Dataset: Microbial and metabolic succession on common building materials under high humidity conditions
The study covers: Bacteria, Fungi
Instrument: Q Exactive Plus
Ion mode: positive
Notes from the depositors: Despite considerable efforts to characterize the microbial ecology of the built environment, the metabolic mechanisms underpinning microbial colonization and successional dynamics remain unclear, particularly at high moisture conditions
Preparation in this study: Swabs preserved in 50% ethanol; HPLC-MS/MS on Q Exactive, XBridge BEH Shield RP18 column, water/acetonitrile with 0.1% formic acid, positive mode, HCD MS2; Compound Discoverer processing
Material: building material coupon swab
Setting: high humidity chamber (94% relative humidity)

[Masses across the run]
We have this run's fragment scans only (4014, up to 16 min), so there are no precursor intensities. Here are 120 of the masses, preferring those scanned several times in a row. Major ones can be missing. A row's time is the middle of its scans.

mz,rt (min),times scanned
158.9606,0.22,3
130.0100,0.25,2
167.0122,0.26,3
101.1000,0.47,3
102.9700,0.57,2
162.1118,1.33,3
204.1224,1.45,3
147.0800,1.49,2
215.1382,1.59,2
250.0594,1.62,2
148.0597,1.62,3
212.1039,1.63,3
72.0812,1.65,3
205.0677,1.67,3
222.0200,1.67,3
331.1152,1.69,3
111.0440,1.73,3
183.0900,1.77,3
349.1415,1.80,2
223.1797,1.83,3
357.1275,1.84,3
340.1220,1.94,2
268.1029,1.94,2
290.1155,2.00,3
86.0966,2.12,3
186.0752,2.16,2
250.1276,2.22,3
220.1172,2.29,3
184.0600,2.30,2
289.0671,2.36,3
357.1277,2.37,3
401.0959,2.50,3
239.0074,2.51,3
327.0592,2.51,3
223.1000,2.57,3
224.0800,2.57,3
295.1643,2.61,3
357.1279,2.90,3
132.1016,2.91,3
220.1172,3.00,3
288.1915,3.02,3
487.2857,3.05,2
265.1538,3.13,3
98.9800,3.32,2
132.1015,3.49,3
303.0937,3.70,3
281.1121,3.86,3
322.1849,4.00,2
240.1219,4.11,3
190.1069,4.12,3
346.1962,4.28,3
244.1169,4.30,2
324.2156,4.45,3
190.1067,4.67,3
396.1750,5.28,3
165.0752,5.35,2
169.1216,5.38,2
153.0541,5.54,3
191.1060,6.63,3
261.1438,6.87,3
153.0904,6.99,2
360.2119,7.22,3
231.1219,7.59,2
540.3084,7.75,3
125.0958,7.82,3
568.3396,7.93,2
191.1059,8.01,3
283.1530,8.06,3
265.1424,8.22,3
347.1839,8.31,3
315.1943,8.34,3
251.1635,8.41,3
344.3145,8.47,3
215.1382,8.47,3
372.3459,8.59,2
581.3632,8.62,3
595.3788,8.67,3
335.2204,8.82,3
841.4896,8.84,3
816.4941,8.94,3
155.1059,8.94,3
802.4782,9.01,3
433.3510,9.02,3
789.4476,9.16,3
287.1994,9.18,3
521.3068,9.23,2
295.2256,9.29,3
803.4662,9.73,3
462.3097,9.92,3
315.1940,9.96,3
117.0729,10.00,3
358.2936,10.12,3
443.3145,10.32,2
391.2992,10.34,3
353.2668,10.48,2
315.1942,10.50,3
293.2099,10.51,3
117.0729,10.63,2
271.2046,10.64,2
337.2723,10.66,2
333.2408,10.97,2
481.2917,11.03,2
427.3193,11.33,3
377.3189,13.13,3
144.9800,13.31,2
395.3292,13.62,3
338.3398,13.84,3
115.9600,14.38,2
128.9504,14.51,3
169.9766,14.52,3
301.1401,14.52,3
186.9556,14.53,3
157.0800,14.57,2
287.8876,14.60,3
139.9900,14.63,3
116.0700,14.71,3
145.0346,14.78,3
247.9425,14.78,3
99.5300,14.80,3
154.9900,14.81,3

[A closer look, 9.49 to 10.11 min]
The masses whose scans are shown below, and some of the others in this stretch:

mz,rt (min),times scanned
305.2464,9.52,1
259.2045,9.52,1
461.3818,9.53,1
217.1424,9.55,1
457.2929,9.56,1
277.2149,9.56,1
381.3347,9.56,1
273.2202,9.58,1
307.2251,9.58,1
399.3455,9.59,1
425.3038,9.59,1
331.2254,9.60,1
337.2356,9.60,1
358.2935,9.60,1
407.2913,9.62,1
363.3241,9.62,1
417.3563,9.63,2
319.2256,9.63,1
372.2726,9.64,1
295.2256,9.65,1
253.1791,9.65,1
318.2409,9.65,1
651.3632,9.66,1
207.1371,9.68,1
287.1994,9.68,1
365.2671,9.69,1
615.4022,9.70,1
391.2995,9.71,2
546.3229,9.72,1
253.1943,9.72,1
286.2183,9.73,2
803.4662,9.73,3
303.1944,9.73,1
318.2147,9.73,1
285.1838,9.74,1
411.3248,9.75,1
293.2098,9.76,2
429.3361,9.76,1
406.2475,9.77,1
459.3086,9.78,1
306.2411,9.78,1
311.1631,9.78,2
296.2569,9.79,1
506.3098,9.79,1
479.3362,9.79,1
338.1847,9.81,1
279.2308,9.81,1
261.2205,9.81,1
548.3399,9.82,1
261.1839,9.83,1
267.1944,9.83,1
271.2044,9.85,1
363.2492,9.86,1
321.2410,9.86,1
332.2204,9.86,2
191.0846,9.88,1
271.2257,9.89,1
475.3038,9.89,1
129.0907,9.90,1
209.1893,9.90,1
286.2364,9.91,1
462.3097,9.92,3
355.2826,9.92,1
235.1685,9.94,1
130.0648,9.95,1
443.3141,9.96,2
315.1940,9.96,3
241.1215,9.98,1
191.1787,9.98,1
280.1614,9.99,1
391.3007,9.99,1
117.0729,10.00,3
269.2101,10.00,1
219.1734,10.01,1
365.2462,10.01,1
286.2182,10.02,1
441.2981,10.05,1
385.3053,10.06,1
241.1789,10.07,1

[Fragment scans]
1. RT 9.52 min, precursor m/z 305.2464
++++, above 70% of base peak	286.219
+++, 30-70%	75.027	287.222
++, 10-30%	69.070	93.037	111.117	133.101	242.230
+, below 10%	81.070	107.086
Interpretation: Best ion formula, uncertain: C20H33O2+.

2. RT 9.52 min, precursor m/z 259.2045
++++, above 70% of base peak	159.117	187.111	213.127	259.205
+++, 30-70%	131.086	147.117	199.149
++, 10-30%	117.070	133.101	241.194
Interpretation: Composition C18H27O+; not identified further. Estimated probability 1.00.
Assigned peaks:
- 259.205: C18H27O+ precursor
- 241.194: C18H25+ (loss of H2O)
- 199.149: C15H19+ (loss of C3H8O)
- 187.111: C13H15O+ (loss of C5H12)
- 159.117: C12H15+
- 147.117: C11H15+
- 133.101: C10H13+
- 131.086: C10H11+
- 117.070: C9H9+

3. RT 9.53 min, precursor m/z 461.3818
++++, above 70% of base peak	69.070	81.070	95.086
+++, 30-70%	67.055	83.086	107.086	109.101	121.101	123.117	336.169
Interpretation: Best ion formula, uncertain: C26H53O6+. Estimated probability 0.59.
Assigned peaks:
- 123.117: C9H15+
- 121.101: C9H13+
- 109.101: C8H13+
- 107.086: C8H11+
- 95.086: C7H11+
- 83.086: C6H11+
- 81.070: C6H9+
- 69.070: C5H9+
- 67.055: C5H7+
Ranked candidates for C26H52O6 [M+H]+:
- [1,2,2,3,3-pentakis(hydroxymethyl)cycloicosyl]methanol, OCC1(CO)CCCCCCCCCCCCCCCCCC(CO)(CO)C1(CO)CO: 10%
- not listed: 90%

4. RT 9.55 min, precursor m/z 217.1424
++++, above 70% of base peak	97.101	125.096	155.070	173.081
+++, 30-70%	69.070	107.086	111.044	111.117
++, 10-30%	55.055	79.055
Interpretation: Composition C11H21O4+; not identified further. Estimated probability 1.00.
Assigned peaks:
- 173.081: C8H13O4+ (loss of C3H8)
- 155.070: C8H11O3+
- 125.096: C8H13O+ (loss of C3H8O3)
- 111.117: C8H15+
- 111.044: C6H7O2+
- 107.086: C8H11+
- 97.101: C7H13+
- 79.055: C6H7+
- 69.070: C5H9+
- 55.055: C4H7+

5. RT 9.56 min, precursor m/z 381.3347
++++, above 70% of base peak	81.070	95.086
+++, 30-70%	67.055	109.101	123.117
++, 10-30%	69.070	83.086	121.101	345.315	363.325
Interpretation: A weak lead: FA 24:1;O2, C24H46O4, [M+H-H2O]+. Estimated probability 0.65.
Assigned peaks:
- 363.325: C24H43O2+ (loss of H2O)
- 345.315: C24H41O+ (loss of 2 H2O)
- 123.117: C9H15+
- 121.101: C9H13+
- 109.101: C8H13+
- 95.086: C7H11+
- 83.086: C6H11+
- 81.070: C6H9+
- 69.070: C5H9+
- 67.055: C5H7+

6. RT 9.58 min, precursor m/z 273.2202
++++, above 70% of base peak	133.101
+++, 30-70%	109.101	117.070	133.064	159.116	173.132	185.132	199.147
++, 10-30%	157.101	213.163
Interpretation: C19H29O+; most likely C19H28O as [M+H]+. No structure assigned. Estimated probability 0.85. Class: Prenol lipids.
Assigned peaks:
- 213.163: C16H21+ (loss of C3H8O)
- 199.147: C15H19+ (loss of C4H10O)
- 185.132: C14H17+ (loss of C5H12O)
- 173.132: C13H17+
- 159.116: C12H15+
- 157.101: C12H13+
- 133.101: C10H13+
- 133.064: C9H9O+
- 117.070: C9H9+
- 109.101: C8H13+

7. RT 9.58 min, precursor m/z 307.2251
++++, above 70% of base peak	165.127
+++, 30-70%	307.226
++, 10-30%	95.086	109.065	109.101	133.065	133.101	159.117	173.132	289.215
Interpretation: C19H31O3+; most likely C19H30O3 as [M+H]+. No structure assigned. Estimated probability 0.84.
Assigned peaks:
- 307.226: C19H31O3+ precursor
- 289.215: C19H29O2+ (loss of H2O)
- 173.132: C13H17+
- 165.127: C11H17O+
- 159.117: C12H15+
- 133.101: C10H13+
- 133.065: C9H9O+
- 109.101: C8H13+
- 109.065: C7H9O+
- 95.086: C7H11+

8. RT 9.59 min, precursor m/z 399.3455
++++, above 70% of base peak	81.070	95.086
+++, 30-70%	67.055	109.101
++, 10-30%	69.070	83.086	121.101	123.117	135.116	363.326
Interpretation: Appears at about the same time as scan 5, and together they fit one molecule, C24H46O4, as [M+H-H2O]+ there and [M+H]+ here. The ion is then C24H47O4+.
Assigned peaks:
- 363.326: C24H43O2+ (loss of 2 H2O)
- 135.116: C10H15+
- 123.117: C9H15+
- 121.101: C9H13+
- 109.101: C8H13+
- 95.086: C7H11+
- 83.086: C6H11+
- 81.070: C6H9+
- 69.070: C5H9+
- 67.055: C5H7+
Ranked candidates for C24H46O4 [M+H]+:
- Dilauroyl peroxide, CCCCCCCCCCCC(=O)OOC(=O)CCCCCCCCCCC: 7%
- CCCCCCCCCCCCCCCCC(C)(O)CC1(C)OC(=O)CC1O: 4%
- not listed: 89%

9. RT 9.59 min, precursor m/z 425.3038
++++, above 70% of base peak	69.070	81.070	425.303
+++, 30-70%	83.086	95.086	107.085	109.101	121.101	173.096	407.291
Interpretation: Composition C28H41O3+; not identified further. Estimated probability 1.00. Class: Steroids and steroid derivatives.
Assigned peaks:
- 425.303: C28H41O3+ precursor
- 173.096: C12H13O+
- 121.101: C9H13+
- 109.101: C8H13+
- 107.085: C8H11+
- 95.086: C7H11+
- 83.086: C6H11+
- 81.070: C6H9+
- 69.070: C5H9+

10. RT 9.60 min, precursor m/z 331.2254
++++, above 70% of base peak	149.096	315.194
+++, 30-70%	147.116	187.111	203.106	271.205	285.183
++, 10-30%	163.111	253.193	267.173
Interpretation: C21H31O3+; most likely C21H30O3 as [M+H]+. No structure assigned. Estimated probability 0.96. Class: Prenol lipids.
Assigned peaks:
- 315.194: C20H27O3+ (loss of CH4)
- 285.183: C19H25O2+ (loss of C2H6O)
- 271.205: C19H27O+ (loss of C2H4O2)
- 267.173: C19H23O+
- 203.106: C13H15O2+
- 187.111: C13H15O+
- 163.111: C11H15O+
- 149.096: C10H13O+
- 147.116: C11H15+

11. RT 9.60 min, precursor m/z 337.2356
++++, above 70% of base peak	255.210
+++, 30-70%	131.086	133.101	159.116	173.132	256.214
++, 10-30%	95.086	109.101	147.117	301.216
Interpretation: Composition C20H33O4+; not identified further. Estimated probability 1.00.
Assigned peaks:
- 301.216: C20H29O2+ (loss of 2 H2O)
- 255.210: C19H27+
- 173.132: C13H17+
- 159.116: C12H15+
- 147.117: C11H15+
- 133.101: C10H13+
- 131.086: C10H11+
- 109.101: C8H13+
- 95.086: C7H11+

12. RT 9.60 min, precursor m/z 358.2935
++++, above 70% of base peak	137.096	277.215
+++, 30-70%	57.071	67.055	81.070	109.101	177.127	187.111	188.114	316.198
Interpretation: C20H40NO4+; most likely C20H36O4 as [M+NH4]+. No structure assigned. Estimated probability 0.94.
Assigned peaks:
- 277.215: C18H29O2+
- 187.111: C13H15O+
- 177.127: C12H17O+
- 137.096: C9H13O+
- 109.101: C8H13+
- 81.070: C6H9+
- 67.055: C5H7+
- 57.071: C4H9+

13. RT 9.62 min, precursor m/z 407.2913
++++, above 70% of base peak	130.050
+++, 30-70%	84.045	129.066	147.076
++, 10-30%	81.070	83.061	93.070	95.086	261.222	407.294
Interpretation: C23H39N2O4+; most likely C23H38N2O4 as [M+H]+. No structure assigned. Estimated probability 0.94. Class: Carboxylic acids and derivatives.
Assigned peaks:
- 407.294: C23H39N2O4+ precursor
- 261.222: C18H29O+
- 147.076: C5H11N2O3+
- 130.050: C5H8NO3+
- 129.066: C5H9N2O2+
- 95.086: C7H11+
- 93.070: C7H9+
- 84.045: C4H6NO+
- 83.061: C4H7N2+
- 81.070: C6H9+

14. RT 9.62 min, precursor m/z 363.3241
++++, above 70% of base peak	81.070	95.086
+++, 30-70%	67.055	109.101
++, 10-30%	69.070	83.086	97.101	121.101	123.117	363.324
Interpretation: Comes out with scan 5, and the two masses fit one molecule, C24H46O4, as [M+H-H2O]+ there and [M+H-2H2O]+ here. The ion is then C24H43O2+.
Assigned peaks:
- 363.324: C24H43O2+ precursor
- 123.117: C9H15+
- 121.101: C9H13+
- 109.101: C8H13+
- 97.101: C7H13+
- 95.086: C7H11+
- 83.086: C6H11+
- 81.070: C6H9+
- 69.070: C5H9+
- 67.055: C5H7+

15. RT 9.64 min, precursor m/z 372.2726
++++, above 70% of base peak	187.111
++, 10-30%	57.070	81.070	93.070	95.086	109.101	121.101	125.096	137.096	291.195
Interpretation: Best ion formula, uncertain: C20H38NO5+. Estimated probability 0.83.
Assigned peaks:
- 291.195: C18H27O3+
- 187.111: C13H15O+
- 137.096: C9H13O+
- 125.096: C8H13O+
- 121.101: C9H13+
- 109.101: C8H13+
- 95.086: C7H11+
- 93.070: C7H9+
- 81.070: C6H9+
- 57.070: C4H9+

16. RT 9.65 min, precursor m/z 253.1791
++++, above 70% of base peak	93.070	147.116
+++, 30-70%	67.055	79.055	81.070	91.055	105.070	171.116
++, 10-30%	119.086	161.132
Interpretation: Composition C15H25O3+; not identified further. Estimated probability 1.00.
Assigned peaks:
- 171.116: C13H15+
- 161.132: C12H17+ (loss of C3H8O3)
- 147.116: C11H15+
- 119.086: C9H11+
- 105.070: C8H9+
- 93.070: C7H9+
- 91.055: C7H7+
- 81.070: C6H9+
- 79.055: C6H7+
- 67.055: C5H7+

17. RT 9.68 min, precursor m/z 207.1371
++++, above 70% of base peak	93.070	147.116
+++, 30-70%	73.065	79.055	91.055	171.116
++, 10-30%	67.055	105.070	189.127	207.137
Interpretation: Composition C13H19O2+; not identified further. Estimated probability 1.00.
Assigned peaks:
- 207.137: C13H19O2+ precursor
- 189.127: C13H17O+ (loss of H2O)
- 171.116: C13H15+ (loss of 2 H2O)
- 147.116: C11H15+ (loss of C2H4O2)
- 105.070: C8H9+
- 93.070: C7H9+
- 91.055: C7H7+
- 79.055: C6H7+
- 73.065: C4H9O+
- 67.055: C5H7+

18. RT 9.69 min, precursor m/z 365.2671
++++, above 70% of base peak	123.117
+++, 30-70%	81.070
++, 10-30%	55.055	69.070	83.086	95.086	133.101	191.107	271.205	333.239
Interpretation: Composition C22H37O4+; not identified further. Estimated probability 0.99.
Assigned peaks:
- 271.205: C19H27O+
- 191.107: C12H15O2+
- 133.101: C10H13+
- 123.117: C9H15+
- 95.086: C7H11+
- 83.086: C6H11+
- 81.070: C6H9+
- 69.070: C5H9+
- 55.055: C4H7+

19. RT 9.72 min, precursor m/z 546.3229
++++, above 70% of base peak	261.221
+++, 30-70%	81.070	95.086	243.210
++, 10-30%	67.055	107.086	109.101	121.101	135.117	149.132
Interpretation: C27H48NO10+; most likely C27H44O10 as [M+NH4]+. No structure assigned. Estimated probability 0.93. Class: Fatty Acyls.
Assigned peaks:
- 261.221: C18H29O+
- 243.210: C18H27+
- 149.132: C11H17+
- 135.117: C10H15+
- 121.101: C9H13+
- 109.101: C8H13+
- 107.086: C8H11+
- 95.086: C7H11+
- 81.070: C6H9+
- 67.055: C5H7+

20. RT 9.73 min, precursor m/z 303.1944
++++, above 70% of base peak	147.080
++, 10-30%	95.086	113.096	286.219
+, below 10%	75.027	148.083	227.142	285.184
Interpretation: Composition C19H27O3+; not identified further. Estimated probability 1.00.
Assigned peaks:
- 285.184: C19H25O2+ (loss of H2O)
- 227.142: C16H19O+ (loss of C3H8O2)
- 147.080: C10H11O+
- 113.096: C7H13O+
- 95.086: C7H11+

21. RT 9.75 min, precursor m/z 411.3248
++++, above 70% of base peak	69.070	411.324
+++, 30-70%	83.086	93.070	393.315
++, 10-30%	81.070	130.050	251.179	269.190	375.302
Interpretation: Composition C28H43O2+; not identified further. Estimated probability 0.94. Class: Steroids and steroid derivatives.
Assigned peaks:
- 411.324: C28H43O2+ precursor
- 393.315: C28H41O+ (loss of H2O)
- 269.190: C19H25O+
- 251.179: C19H23+
- 93.070: C7H9+
- 83.086: C6H11+
- 81.070: C6H9+
- 69.070: C5H9+

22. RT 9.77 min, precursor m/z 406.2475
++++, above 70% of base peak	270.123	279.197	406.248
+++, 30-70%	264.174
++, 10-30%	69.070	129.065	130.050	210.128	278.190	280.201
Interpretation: C25H32N3O2+; most likely C25H31N3O2 as [M+H]+. No structure assigned. Estimated probability 0.96. Class: Carboxylic acids and derivatives.
Assigned peaks:
- 406.248: C25H32N3O2+ precursor
- 279.197: C20H25N+•
- 278.190: C20H24N+
- 270.123: C15H16N3O2+
- 264.174: C19H22N+
- 210.128: C15H16N+
- 129.065: C5H9N2O2+
- 69.070: C5H9+

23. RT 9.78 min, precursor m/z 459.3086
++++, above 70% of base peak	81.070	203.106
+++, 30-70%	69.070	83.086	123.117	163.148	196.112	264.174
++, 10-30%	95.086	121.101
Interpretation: Composition C28H43O5+; not identified further. Estimated probability 0.96.
Assigned peaks:
- 203.106: C13H15O2+
- 163.148: C12H19+
- 123.117: C9H15+
- 121.101: C9H13+
- 95.086: C7H11+
- 83.086: C6H11+
- 81.070: C6H9+
- 69.070: C5H9+

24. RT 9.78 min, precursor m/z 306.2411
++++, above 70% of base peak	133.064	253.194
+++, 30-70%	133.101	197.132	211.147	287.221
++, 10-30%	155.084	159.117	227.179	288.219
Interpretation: C19H32NO2+; most likely C19H28O2 as [M+NH4]+. No structure assigned. Estimated probability 0.95.
Assigned peaks:
- 253.194: C19H25+ (loss of 2 H2O + NH3)
- 227.179: C17H23+
- 211.147: C16H19+
- 159.117: C12H15+
- 155.084: C12H11+
- 133.101: C10H13+
- 133.064: C9H9O+

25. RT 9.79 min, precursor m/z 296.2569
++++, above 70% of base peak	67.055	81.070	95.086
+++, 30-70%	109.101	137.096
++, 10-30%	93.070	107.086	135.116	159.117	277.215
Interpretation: Composition C18H34NO2+; not identified further. Estimated probability 1.00. Class: Fatty Acyls.
Assigned peaks:
- 159.117: C12H15+
- 137.096: C9H13O+
- 135.116: C10H15+
- 109.101: C8H13+
- 107.086: C8H11+
- 95.086: C7H11+
- 93.070: C7H9+
- 81.070: C6H9+
- 67.055: C5H7+

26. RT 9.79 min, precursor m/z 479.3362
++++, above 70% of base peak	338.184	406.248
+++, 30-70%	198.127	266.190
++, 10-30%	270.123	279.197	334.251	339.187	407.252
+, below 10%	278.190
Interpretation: C29H43N4O2+; most likely C29H39N3O2 as [M+NH4]+. No structure assigned. Estimated probability 0.94.
Assigned peaks:
- 406.248: C25H32N3O2+ (loss of C4H11N)
- 338.184: C20H24N3O2+
- 334.251: C24H32N+
- 279.197: C20H25N+•
- 278.190: C20H24N+
- 270.123: C15H16N3O2+
- 266.190: C19H24N+
- 198.127: C14H16N+
Ranked candidates for C29H39N3O2 [M+NH4]+:
- echinulin, C=CC(C)(C)c1[nH]c2c(CC=C(C)C)cc(CC=C(C)C)cc2c1CC1N=C(O)C(C)N=C1O: 16%
- not listed: 84%

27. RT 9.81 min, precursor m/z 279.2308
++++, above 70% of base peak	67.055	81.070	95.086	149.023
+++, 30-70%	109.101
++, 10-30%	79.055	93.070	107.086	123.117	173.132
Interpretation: Composition C18H31O2+; not identified further. Estimated probability 1.00. Class: Fatty Acyls.
Assigned peaks:
- 123.117: C9H15+
- 109.101: C8H13+
- 107.086: C8H11+
- 95.086: C7H11+
- 93.070: C7H9+
- 81.070: C6H9+
- 79.055: C6H7+
- 67.055: C5H7+

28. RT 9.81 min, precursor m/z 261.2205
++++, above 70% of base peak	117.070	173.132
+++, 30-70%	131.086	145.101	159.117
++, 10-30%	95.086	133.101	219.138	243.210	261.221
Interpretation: Composition C18H29O+; not identified further. Estimated probability 1.00.
Assigned peaks:
- 261.221: C18H29O+ precursor
- 243.210: C18H27+ (loss of H2O)
- 173.132: C13H17+ (loss of C5H12O)
- 159.117: C12H15+
- 145.101: C11H13+
- 133.101: C10H13+
- 131.086: C10H11+
- 117.070: C9H9+
- 95.086: C7H11+

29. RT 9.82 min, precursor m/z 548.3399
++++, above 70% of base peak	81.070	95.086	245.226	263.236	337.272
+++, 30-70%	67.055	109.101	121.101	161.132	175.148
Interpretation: C27H50NO10+; most likely C27H46O10 as [M+NH4]+. No structure assigned. Estimated probability 0.91. Class: Fatty Acyls.
Assigned peaks:
- 337.272: C21H37O3+
- 263.236: C18H31O+
- 245.226: C18H29+
- 175.148: C13H19+
- 161.132: C12H17+
- 121.101: C9H13+
- 109.101: C8H13+
- 95.086: C7H11+
- 81.070: C6H9+
- 67.055: C5H7+

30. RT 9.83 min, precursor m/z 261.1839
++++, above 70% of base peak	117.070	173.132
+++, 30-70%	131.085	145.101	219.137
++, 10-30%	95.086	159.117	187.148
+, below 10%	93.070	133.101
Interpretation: Composition C17H25O2+; not identified further. Estimated probability 0.99.
Assigned peaks:
- 219.137: C14H19O2+ (loss of C3H6)
- 187.148: C14H19+ (loss of C3H6O2)
- 173.132: C13H17+ (loss of C4H8O2)
- 159.117: C12H15+
- 145.101: C11H13+
- 133.101: C10H13+
- 131.085: C10H11+
- 117.070: C9H9+
- 95.086: C7H11+
- 93.070: C7H9+

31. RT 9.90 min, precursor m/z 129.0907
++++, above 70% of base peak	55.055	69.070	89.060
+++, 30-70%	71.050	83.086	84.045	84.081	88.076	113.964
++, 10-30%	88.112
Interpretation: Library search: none. Formula: undetermined. Mass differences fit CH2O2 to 83.086, C2H4O2 to 69.070. By mass alone: 89.060 C4H9O2+, 88.076 C4H10NO+, 84.081 C5H10N+, 84.045 C4H6NO+, 83.086 C6H11+, 71.050 C4H7O+, 69.070 C5H9+.

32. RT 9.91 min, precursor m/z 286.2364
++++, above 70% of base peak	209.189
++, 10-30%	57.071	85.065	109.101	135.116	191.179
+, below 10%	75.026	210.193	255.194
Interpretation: C16H32NO3+; most likely C16H28O3 as [M+NH4]+. No structure assigned. Estimated probability 0.94.
Assigned peaks:
- 255.194: C15H27O3+ (loss of CH5N)
- 209.189: C14H25O+ (loss of C2H7NO2)
- 191.179: C14H23+
- 135.116: C10H15+
- 109.101: C8H13+
- 85.065: C5H9O+
- 57.071: C4H9+

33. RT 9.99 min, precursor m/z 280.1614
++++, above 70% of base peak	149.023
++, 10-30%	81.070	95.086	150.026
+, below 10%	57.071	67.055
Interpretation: Tentatively Dibutyl phthalate, CCCCOC(=O)c1ccccc1C(=O)OCCCC or a related isomer (C16H22O4, [M+H]+). Estimated probability 0.62. Class: Benzene and substituted derivatives. The selected precursor is its M+1 isotope peak.

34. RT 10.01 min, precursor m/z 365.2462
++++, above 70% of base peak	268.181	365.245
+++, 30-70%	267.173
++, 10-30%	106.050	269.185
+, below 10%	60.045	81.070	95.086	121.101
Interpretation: Best ion formula, uncertain: C25H33O2+. Estimated probability 0.77.
Assigned peaks:
- 365.245: C25H33O2+ precursor
- 268.181: C19H24O+•
- 267.173: C19H23O+ (loss of C6H10O)
- 121.101: C9H13+
- 95.086: C7H11+
- 81.070: C6H9+

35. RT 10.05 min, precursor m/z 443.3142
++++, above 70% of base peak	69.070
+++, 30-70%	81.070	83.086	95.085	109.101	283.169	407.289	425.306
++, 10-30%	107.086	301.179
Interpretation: Composition C28H43O4+; not identified further. Estimated probability 1.00.
Assigned peaks:
- 425.306: C28H41O3+ (loss of H2O)
- 301.179: C19H25O3+
- 283.169: C19H23O2+
- 109.101: C8H13+
- 107.086: C8H11+
- 95.085: C7H11+
- 83.086: C6H11+
- 81.070: C6H9+
- 69.070: C5H9+

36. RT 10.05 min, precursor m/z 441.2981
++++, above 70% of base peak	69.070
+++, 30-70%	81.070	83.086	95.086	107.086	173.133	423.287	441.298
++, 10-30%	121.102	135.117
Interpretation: Composition C28H41O4+; not identified further. Estimated probability 0.99.
Assigned peaks:
- 441.298: C28H41O4+ precursor
- 423.287: C28H39O3+ (loss of H2O)
- 173.133: C13H17+
- 135.117: C10H15+
- 121.102: C9H13+
- 107.086: C8H11+
- 95.086: C7H11+
- 83.086: C6H11+
- 81.070: C6H9+
- 69.070: C5H9+

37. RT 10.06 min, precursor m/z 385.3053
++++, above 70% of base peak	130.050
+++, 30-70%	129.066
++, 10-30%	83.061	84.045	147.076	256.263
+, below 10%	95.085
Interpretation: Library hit: Gln-C16:0; C21H40N2O4; [M+H]+; CCCCCCCCCCCCCCCC(=O)NC(CCC(N)=O)C(=O)O. Chain, branch and double-bond positions are not determined.
Assigned peaks:
- 256.263: C16H34NO+
- 147.076: C5H11N2O3+
- 130.050: C5H8NO3+
- 129.066: C5H9N2O2+
- 95.085: C7H11+
- 84.045: C4H6NO+
- 83.061: C4H7N2+

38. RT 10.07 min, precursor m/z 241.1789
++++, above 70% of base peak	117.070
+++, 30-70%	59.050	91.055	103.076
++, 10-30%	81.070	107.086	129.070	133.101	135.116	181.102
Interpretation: Composition C14H25O3+; not identified further. Estimated probability 0.99.
Assigned peaks:
- 135.116: C10H15+
- 129.070: C10H9+
- 117.070: C9H9+
- 107.086: C8H11+
- 103.076: C5H11O2+
- 91.055: C7H7+
- 81.070: C6H9+
- 59.050: C3H7O+

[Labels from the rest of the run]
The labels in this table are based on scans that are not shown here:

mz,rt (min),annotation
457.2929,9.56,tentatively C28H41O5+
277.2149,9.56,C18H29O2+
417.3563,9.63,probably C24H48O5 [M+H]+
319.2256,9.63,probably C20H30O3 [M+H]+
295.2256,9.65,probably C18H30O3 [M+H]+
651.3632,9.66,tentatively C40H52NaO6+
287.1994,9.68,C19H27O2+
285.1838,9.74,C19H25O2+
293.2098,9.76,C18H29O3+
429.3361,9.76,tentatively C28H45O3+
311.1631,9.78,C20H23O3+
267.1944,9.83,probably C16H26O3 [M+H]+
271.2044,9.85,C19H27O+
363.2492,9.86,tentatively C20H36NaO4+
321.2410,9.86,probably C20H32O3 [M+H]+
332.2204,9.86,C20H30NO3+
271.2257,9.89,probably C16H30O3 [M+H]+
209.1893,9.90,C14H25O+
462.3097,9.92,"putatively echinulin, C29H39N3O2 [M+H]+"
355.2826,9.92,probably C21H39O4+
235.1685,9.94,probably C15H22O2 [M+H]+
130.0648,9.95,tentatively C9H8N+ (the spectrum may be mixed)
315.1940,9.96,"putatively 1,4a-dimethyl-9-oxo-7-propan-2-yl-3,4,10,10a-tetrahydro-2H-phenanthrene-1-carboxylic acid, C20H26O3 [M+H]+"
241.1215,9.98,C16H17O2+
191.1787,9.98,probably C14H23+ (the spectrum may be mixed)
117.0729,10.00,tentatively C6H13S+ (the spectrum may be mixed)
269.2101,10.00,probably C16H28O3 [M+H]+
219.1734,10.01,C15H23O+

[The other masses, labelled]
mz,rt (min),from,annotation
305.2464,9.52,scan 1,tentatively C20H33O2+
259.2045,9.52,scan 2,C18H27O+
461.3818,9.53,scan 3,tentatively C26H53O6+
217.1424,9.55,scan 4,C11H21O4+
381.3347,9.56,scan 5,"tentatively FA 24:1;O2, C24H46O4 [M+H-H2O]+"
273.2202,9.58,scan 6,probably C19H28O [M+H]+
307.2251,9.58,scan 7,probably C19H30O3 [M+H]+
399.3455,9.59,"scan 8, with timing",probably [M+H]+ of the molecule that gives 381.3347 (tentatively FA 24:1;O2)
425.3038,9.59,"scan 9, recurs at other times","C28H41O3+ (perhaps background, or a peak's tail)"
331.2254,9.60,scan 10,probably C21H30O3 [M+H]+
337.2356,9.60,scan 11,C20H33O4+
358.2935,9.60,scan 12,probably C20H36O4 [M+NH4]+
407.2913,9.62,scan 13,probably C23H38N2O4 [M+H]+
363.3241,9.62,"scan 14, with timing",probably [M+H-2H2O]+ of the molecule that gives 381.3347 (tentatively FA 24:1;O2)
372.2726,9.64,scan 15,tentatively C20H38NO5+
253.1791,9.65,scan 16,C15H25O3+
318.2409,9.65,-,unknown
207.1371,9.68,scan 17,C13H19O2+
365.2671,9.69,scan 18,C22H37O4+
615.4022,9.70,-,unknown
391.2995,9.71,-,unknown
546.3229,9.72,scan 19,probably C27H44O10 [M+NH4]+
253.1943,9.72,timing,probably [M+H-2H2O]+ of the molecule that gives 306.2411 (C19H28O2)
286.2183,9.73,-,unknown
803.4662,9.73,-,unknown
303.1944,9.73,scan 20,C19H27O3+
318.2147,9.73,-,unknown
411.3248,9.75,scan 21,C28H43O2+
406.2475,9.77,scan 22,probably C25H31N3O2 [M+H]+
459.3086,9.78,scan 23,C28H43O5+
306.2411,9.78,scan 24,probably C19H28O2 [M+NH4]+
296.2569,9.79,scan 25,C18H34NO2+
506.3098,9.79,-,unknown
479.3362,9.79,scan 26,probably C29H39N3O2 [M+NH4]+
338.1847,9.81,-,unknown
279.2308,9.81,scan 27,C18H31O2+
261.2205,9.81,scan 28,C18H29O+
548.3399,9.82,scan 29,probably C27H46O10 [M+NH4]+
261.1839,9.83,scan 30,C17H25O2+
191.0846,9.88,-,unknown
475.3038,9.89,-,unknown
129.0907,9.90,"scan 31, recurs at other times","unknown (perhaps background, or a peak's tail)"
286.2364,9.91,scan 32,probably C16H28O3 [M+NH4]+
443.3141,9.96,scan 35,C28H43O4+
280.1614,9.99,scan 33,perhaps an isotope peak of C16H23O4+
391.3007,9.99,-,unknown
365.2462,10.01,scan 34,tentatively C25H33O2+
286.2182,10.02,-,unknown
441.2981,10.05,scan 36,C28H41O4+
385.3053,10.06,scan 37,"putatively Gln-C16:0 or an isomer, C21H40N2O4 [M+H]+"
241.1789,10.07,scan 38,C14H25O3+

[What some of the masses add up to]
- At 9.56 min, 3 masses probably come from one molecule, tentatively FA 24:1;O2 (C24H46O4): 381.3347 [M+H-H2O]+, 399.3455 [M+H]+ and 363.3241 [M+H-2H2O]+.
- At 9.78 min, 2 masses probably come from one molecule, C19H28O2: 306.2411 [M+NH4]+ and 253.1943 [M+H-2H2O]+.